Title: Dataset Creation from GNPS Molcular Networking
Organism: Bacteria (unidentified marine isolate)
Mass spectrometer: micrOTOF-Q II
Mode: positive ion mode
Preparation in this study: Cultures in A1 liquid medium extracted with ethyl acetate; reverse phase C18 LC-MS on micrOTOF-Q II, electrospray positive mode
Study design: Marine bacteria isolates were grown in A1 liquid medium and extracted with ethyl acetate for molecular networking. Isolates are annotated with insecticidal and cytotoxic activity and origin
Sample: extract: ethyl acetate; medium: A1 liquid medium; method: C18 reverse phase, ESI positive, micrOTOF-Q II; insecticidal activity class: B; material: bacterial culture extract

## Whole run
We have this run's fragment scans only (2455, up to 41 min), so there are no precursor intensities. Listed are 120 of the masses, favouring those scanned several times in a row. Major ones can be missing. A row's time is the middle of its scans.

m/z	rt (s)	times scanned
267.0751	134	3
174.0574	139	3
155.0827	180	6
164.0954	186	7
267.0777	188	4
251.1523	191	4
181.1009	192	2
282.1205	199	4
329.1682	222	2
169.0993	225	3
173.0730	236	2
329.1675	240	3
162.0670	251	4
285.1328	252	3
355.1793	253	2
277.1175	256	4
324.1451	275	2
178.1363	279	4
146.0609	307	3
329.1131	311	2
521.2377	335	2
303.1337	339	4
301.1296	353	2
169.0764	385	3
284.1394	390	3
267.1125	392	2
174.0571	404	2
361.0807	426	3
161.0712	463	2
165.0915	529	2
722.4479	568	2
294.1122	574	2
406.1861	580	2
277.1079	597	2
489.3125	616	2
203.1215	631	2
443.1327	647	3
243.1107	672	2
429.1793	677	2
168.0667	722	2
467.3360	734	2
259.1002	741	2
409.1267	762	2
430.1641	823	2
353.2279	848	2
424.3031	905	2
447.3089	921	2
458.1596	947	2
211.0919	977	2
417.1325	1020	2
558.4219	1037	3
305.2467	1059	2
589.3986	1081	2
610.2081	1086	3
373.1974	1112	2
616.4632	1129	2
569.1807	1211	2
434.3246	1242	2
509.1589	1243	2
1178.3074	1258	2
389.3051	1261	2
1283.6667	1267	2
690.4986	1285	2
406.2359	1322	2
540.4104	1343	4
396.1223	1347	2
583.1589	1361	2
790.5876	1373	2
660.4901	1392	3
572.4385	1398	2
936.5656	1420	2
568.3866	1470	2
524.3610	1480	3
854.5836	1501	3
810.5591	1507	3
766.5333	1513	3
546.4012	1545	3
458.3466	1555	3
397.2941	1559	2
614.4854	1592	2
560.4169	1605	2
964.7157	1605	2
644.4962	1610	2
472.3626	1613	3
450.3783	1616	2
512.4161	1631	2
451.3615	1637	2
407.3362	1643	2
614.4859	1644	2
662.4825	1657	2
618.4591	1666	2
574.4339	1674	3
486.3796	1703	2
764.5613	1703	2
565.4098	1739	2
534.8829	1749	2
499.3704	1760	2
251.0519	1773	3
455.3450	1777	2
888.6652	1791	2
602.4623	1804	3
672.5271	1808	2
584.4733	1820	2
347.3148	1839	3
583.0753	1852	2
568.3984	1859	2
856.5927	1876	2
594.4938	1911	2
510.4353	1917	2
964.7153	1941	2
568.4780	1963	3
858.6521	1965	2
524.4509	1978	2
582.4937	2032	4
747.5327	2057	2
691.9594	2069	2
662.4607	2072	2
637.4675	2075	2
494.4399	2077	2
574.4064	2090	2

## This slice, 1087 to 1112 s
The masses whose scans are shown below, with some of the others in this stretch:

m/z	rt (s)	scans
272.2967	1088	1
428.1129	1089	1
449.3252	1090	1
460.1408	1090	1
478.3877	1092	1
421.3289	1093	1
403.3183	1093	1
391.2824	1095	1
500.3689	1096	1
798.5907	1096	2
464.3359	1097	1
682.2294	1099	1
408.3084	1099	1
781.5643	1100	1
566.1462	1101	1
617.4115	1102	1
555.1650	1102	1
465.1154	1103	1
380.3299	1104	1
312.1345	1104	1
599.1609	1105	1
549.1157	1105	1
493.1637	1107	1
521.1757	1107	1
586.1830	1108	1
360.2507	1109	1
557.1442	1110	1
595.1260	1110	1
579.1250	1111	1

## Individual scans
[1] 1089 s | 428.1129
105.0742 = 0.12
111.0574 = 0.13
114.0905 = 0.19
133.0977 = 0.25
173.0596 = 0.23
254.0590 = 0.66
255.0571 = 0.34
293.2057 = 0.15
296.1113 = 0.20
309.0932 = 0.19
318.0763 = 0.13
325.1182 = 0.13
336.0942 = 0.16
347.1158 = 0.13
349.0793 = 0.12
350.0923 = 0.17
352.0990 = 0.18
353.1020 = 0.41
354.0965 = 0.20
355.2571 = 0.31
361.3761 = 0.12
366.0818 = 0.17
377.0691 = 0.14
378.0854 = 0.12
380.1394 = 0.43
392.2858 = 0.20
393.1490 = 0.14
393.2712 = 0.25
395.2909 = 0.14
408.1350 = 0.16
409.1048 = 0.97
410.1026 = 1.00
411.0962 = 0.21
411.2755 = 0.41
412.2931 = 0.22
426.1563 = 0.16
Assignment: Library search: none. No confident formula. Neutral losses: H2O to 410.1026.

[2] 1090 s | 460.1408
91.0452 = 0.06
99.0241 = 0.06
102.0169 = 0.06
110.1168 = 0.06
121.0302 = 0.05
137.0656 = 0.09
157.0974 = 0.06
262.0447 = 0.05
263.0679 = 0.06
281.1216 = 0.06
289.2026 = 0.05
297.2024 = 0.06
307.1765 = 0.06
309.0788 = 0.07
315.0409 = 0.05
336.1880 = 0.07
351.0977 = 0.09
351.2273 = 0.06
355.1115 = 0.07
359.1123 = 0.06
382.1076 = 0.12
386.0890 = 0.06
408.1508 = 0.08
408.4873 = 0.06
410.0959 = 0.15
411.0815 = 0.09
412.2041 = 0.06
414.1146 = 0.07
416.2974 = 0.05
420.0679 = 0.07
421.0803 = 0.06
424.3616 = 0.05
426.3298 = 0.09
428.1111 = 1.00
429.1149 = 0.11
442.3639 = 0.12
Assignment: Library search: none. No confident formula. Neutral losses: CH4O to 428.1111. By mass alone: 102.0169 C3H4NO3+.

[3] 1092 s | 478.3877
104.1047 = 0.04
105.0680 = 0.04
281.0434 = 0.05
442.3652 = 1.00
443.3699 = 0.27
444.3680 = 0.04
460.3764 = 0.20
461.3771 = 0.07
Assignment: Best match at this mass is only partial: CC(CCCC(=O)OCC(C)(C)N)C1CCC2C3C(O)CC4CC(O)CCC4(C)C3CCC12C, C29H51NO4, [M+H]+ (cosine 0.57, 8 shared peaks). Candidate ion formulas, none certain: C27H53NNaO4+, score 0.08. Neutral losses: H2O to 460.3764, 2 H2O to 442.3652.

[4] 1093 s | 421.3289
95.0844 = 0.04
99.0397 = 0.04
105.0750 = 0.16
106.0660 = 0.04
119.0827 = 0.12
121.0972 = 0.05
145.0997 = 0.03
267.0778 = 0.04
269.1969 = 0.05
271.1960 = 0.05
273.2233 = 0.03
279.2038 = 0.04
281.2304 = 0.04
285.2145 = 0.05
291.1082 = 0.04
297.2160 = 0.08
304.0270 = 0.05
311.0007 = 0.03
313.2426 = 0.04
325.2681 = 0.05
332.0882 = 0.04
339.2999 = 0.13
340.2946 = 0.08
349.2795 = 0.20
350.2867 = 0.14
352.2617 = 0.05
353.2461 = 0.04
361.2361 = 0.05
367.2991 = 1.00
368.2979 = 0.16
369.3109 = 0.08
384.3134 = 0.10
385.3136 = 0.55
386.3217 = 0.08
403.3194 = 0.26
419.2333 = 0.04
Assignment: Tentatively Obeticholic acid, CCC1C(O)C2C3CCC(C(C)CCC(=O)O)C3(C)CCC2C2(C)CCC(O)CC12 (C26H44O4, [M+H]+).

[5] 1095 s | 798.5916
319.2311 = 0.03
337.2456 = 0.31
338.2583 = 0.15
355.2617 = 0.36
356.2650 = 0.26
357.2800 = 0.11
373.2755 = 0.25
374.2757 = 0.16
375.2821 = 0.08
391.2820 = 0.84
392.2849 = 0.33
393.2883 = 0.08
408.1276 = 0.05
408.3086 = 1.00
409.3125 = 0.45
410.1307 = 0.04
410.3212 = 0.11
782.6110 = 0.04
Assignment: Tentatively 3a,7k-chenodeoxy-cholic-acid, CC(CCC(=O)O)C1CCC2C3C(=O)CC4CC(O)CCC4(C)C3CCC12C (C24H38O4, [2M+NH4]+). Likely class: Steroids and steroid derivatives. This ion alone may not settle the call.
Fragment ions: 355.2617: C24H35O2+; 357.2800: C24H37O2+; 391.2820: C24H39O4+; 408.3086: C24H42NO4+; 410.3212: C24H44NO4+

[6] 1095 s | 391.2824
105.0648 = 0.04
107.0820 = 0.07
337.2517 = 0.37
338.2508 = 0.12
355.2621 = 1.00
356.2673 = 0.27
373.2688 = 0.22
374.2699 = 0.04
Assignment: Ion formula C24H39O4+; adduct and structure open. Likely class: Steroids and steroid derivatives.
Fragment ions: 337.2517: C24H33O+ loss of 3 H2O; 355.2621: C24H35O2+ loss of 2 H2O; 373.2688: C24H37O3+ loss of H2O

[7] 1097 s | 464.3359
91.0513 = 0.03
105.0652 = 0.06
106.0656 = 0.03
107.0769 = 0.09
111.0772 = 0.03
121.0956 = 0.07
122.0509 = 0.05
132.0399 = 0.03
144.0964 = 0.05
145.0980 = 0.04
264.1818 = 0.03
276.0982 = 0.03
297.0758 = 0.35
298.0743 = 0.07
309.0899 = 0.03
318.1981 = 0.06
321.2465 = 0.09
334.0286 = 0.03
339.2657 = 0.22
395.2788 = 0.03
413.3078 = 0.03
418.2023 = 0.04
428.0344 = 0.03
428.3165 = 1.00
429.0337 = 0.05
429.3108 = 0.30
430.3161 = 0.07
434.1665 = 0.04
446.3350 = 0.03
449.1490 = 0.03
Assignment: Likely formula C27H45NO5 ([M+H]+, ion C27H46NO5+). Likely class: Steroids and steroid derivatives.
Fragment ions: 339.2657: C24H35O+; 428.3165: C27H42NO3+ loss of 2 H2O

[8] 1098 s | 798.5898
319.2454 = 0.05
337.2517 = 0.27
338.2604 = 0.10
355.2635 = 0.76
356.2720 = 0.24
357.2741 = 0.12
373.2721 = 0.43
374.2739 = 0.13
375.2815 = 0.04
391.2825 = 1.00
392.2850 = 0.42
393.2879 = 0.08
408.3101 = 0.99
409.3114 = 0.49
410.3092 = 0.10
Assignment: Tentatively 3a,7k-chenodeoxy-cholic-acid, CC(CCC(=O)O)C1CCC2C3C(=O)CC4CC(O)CCC4(C)C3CCC12C (C24H38O4, [2M+NH4]+). Likely class: Steroids and steroid derivatives. This ion alone may not settle the call.
Fragment ions: 319.2454: C17H35O5+; 337.2517: C24H33O+; 355.2635: C24H35O2+; 373.2721: C24H37O3+; 391.2825: C24H39O4+; 408.3101: C24H42NO4+; 410.3092: C20H44NO7+

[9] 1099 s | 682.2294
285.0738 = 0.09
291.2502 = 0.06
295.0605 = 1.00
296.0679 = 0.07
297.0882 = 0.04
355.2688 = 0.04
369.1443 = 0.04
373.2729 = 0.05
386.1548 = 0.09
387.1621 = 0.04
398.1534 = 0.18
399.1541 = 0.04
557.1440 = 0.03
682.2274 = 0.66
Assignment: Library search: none. Candidate ion formulas, none certain: C26H40N3O18+, score 0.39.

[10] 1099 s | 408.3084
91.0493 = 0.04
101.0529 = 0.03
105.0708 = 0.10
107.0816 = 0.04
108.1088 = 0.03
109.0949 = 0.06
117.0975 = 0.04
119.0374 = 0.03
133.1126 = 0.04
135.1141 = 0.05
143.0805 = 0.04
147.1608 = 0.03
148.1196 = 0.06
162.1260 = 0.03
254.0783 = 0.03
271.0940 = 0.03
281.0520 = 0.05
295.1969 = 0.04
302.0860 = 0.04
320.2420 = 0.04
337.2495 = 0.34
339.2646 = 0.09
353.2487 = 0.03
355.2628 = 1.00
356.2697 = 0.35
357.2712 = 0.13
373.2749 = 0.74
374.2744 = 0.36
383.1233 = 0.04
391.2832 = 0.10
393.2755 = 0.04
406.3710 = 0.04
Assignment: Likely formula C24H38O4 ([M+NH4]+, ion C24H42NO4+).
Fragment ions: 105.0708: C8H9+; 337.2495: C24H33O+; 355.2628: C24H35O2+ loss of 2 H2O + NH3; 373.2749: C24H37O3+ loss of H2O + NH3; 391.2832: C24H39O4+ loss of NH3

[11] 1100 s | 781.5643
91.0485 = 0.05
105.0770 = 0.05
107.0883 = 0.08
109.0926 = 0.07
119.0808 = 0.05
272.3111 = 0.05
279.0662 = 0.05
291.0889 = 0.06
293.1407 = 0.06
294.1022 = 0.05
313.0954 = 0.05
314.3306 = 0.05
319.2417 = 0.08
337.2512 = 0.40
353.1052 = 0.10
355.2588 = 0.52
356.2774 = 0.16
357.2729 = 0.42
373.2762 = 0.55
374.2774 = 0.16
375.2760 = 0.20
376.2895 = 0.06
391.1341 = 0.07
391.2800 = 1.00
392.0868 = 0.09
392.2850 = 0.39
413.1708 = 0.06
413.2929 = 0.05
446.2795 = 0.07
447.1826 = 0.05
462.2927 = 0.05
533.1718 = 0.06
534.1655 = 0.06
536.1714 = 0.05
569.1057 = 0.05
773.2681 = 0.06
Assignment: Comes out with scan 5, and the two masses fit one molecule, C24H38O4, as [2M+NH4]+ there and [2M+H]+ here. So this ion is probably C48H77O8+.
Fragment ions: 279.0662: C17H11O4+; 319.2417: C24H31+; 337.2512: C24H33O+; 355.2588: C24H35O2+; 375.2760: C20H39O6+; 391.2800: C24H39O4+; 413.1708: C27H25O4+

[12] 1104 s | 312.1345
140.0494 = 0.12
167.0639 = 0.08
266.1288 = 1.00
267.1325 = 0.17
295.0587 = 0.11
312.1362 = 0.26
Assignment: Likely formula C17H17N3O3 ([M+H]+, ion C17H18N3O3+).
Possible structures for C17H17N3O3 [M+H]+ (probability): CC(C)C(NC(=O)c1cc2c(cn1)[nH]c1ccccc12)C(=O)O (0.46); other (0.54)
Fragment ions: 140.0494: C10H6N+; 266.1288: C16H16N3O+ loss of CH2O2; 312.1362: C17H18N3O3+ (precursor)

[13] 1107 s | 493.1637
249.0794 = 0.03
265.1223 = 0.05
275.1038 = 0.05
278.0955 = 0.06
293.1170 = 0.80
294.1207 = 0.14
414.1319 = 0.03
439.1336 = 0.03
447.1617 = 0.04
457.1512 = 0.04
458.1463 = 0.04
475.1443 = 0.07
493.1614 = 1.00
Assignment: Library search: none. Candidate ion formulas, none certain: C26H25N2O8+, score 0.14.

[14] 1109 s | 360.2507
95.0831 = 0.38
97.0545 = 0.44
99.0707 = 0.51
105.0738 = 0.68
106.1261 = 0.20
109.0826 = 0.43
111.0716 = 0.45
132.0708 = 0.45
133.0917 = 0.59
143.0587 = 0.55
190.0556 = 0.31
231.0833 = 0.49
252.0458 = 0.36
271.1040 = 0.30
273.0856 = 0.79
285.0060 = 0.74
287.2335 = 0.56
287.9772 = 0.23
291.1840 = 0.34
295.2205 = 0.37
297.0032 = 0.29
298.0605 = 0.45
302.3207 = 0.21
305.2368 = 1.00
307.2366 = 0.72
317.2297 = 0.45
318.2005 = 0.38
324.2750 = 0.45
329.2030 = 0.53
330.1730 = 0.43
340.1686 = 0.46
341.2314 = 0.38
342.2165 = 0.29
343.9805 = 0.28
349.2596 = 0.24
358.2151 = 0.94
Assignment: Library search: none. No confident formula. Neutral losses: HCl to 324.2750, C3H6 to 318.2005.

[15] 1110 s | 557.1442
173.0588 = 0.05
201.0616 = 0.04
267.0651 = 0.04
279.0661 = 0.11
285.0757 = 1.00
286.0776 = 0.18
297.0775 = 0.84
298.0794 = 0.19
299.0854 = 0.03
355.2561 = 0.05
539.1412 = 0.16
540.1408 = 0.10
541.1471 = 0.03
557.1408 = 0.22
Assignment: Tentative composition C31H25O10+.

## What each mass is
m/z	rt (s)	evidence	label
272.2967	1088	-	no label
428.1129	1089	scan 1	no label
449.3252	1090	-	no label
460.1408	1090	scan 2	no label
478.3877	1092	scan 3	no label
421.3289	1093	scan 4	tentatively Obeticholic acid, C26H44O4 [M+H]+
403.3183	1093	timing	probably [M+H-H2O]+ of the molecule that gives 421.3289 (tentatively Obeticholic acid)
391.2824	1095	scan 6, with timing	probably [M+H]+ of the molecule that gives 408.3084 (C24H38O4)
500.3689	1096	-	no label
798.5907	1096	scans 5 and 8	tentatively 3a,7k-chenodeoxy-cholic-acid, C24H38O4 [2M+NH4]+
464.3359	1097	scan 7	probably C27H45NO5 [M+H]+
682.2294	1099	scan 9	no label
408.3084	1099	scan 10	probably C24H38O4 [M+NH4]+
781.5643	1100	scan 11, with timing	probably [2M+H]+ of the molecule that gives 798.5907 (tentatively 3a,7k-chenodeoxy-cholic-acid)
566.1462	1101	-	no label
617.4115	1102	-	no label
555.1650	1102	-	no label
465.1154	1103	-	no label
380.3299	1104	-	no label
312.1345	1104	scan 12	probably C17H17N3O3 [M+H]+
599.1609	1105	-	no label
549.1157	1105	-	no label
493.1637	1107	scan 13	no label
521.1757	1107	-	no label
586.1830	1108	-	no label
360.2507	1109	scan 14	no label
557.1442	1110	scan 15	tentatively C31H25O10+
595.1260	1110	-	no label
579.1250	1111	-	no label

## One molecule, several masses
- At 1093 s, 2 masses probably come from one molecule, tentatively Obeticholic acid (C26H44O4): 421.3289 [M+H]+ and 403.3183 [M+H-H2O]+.
- At 1096 s, 2 masses probably come from one molecule, tentatively 3a,7k-chenodeoxy-cholic-acid (C24H38O4): 798.5907 [2M+NH4]+ and 781.5643 [2M+H]+.
- At 1099 s, 2 masses probably come from one molecule, C24H38O4: 408.3084 [M+NH4]+ and 391.2824 [M+H]+.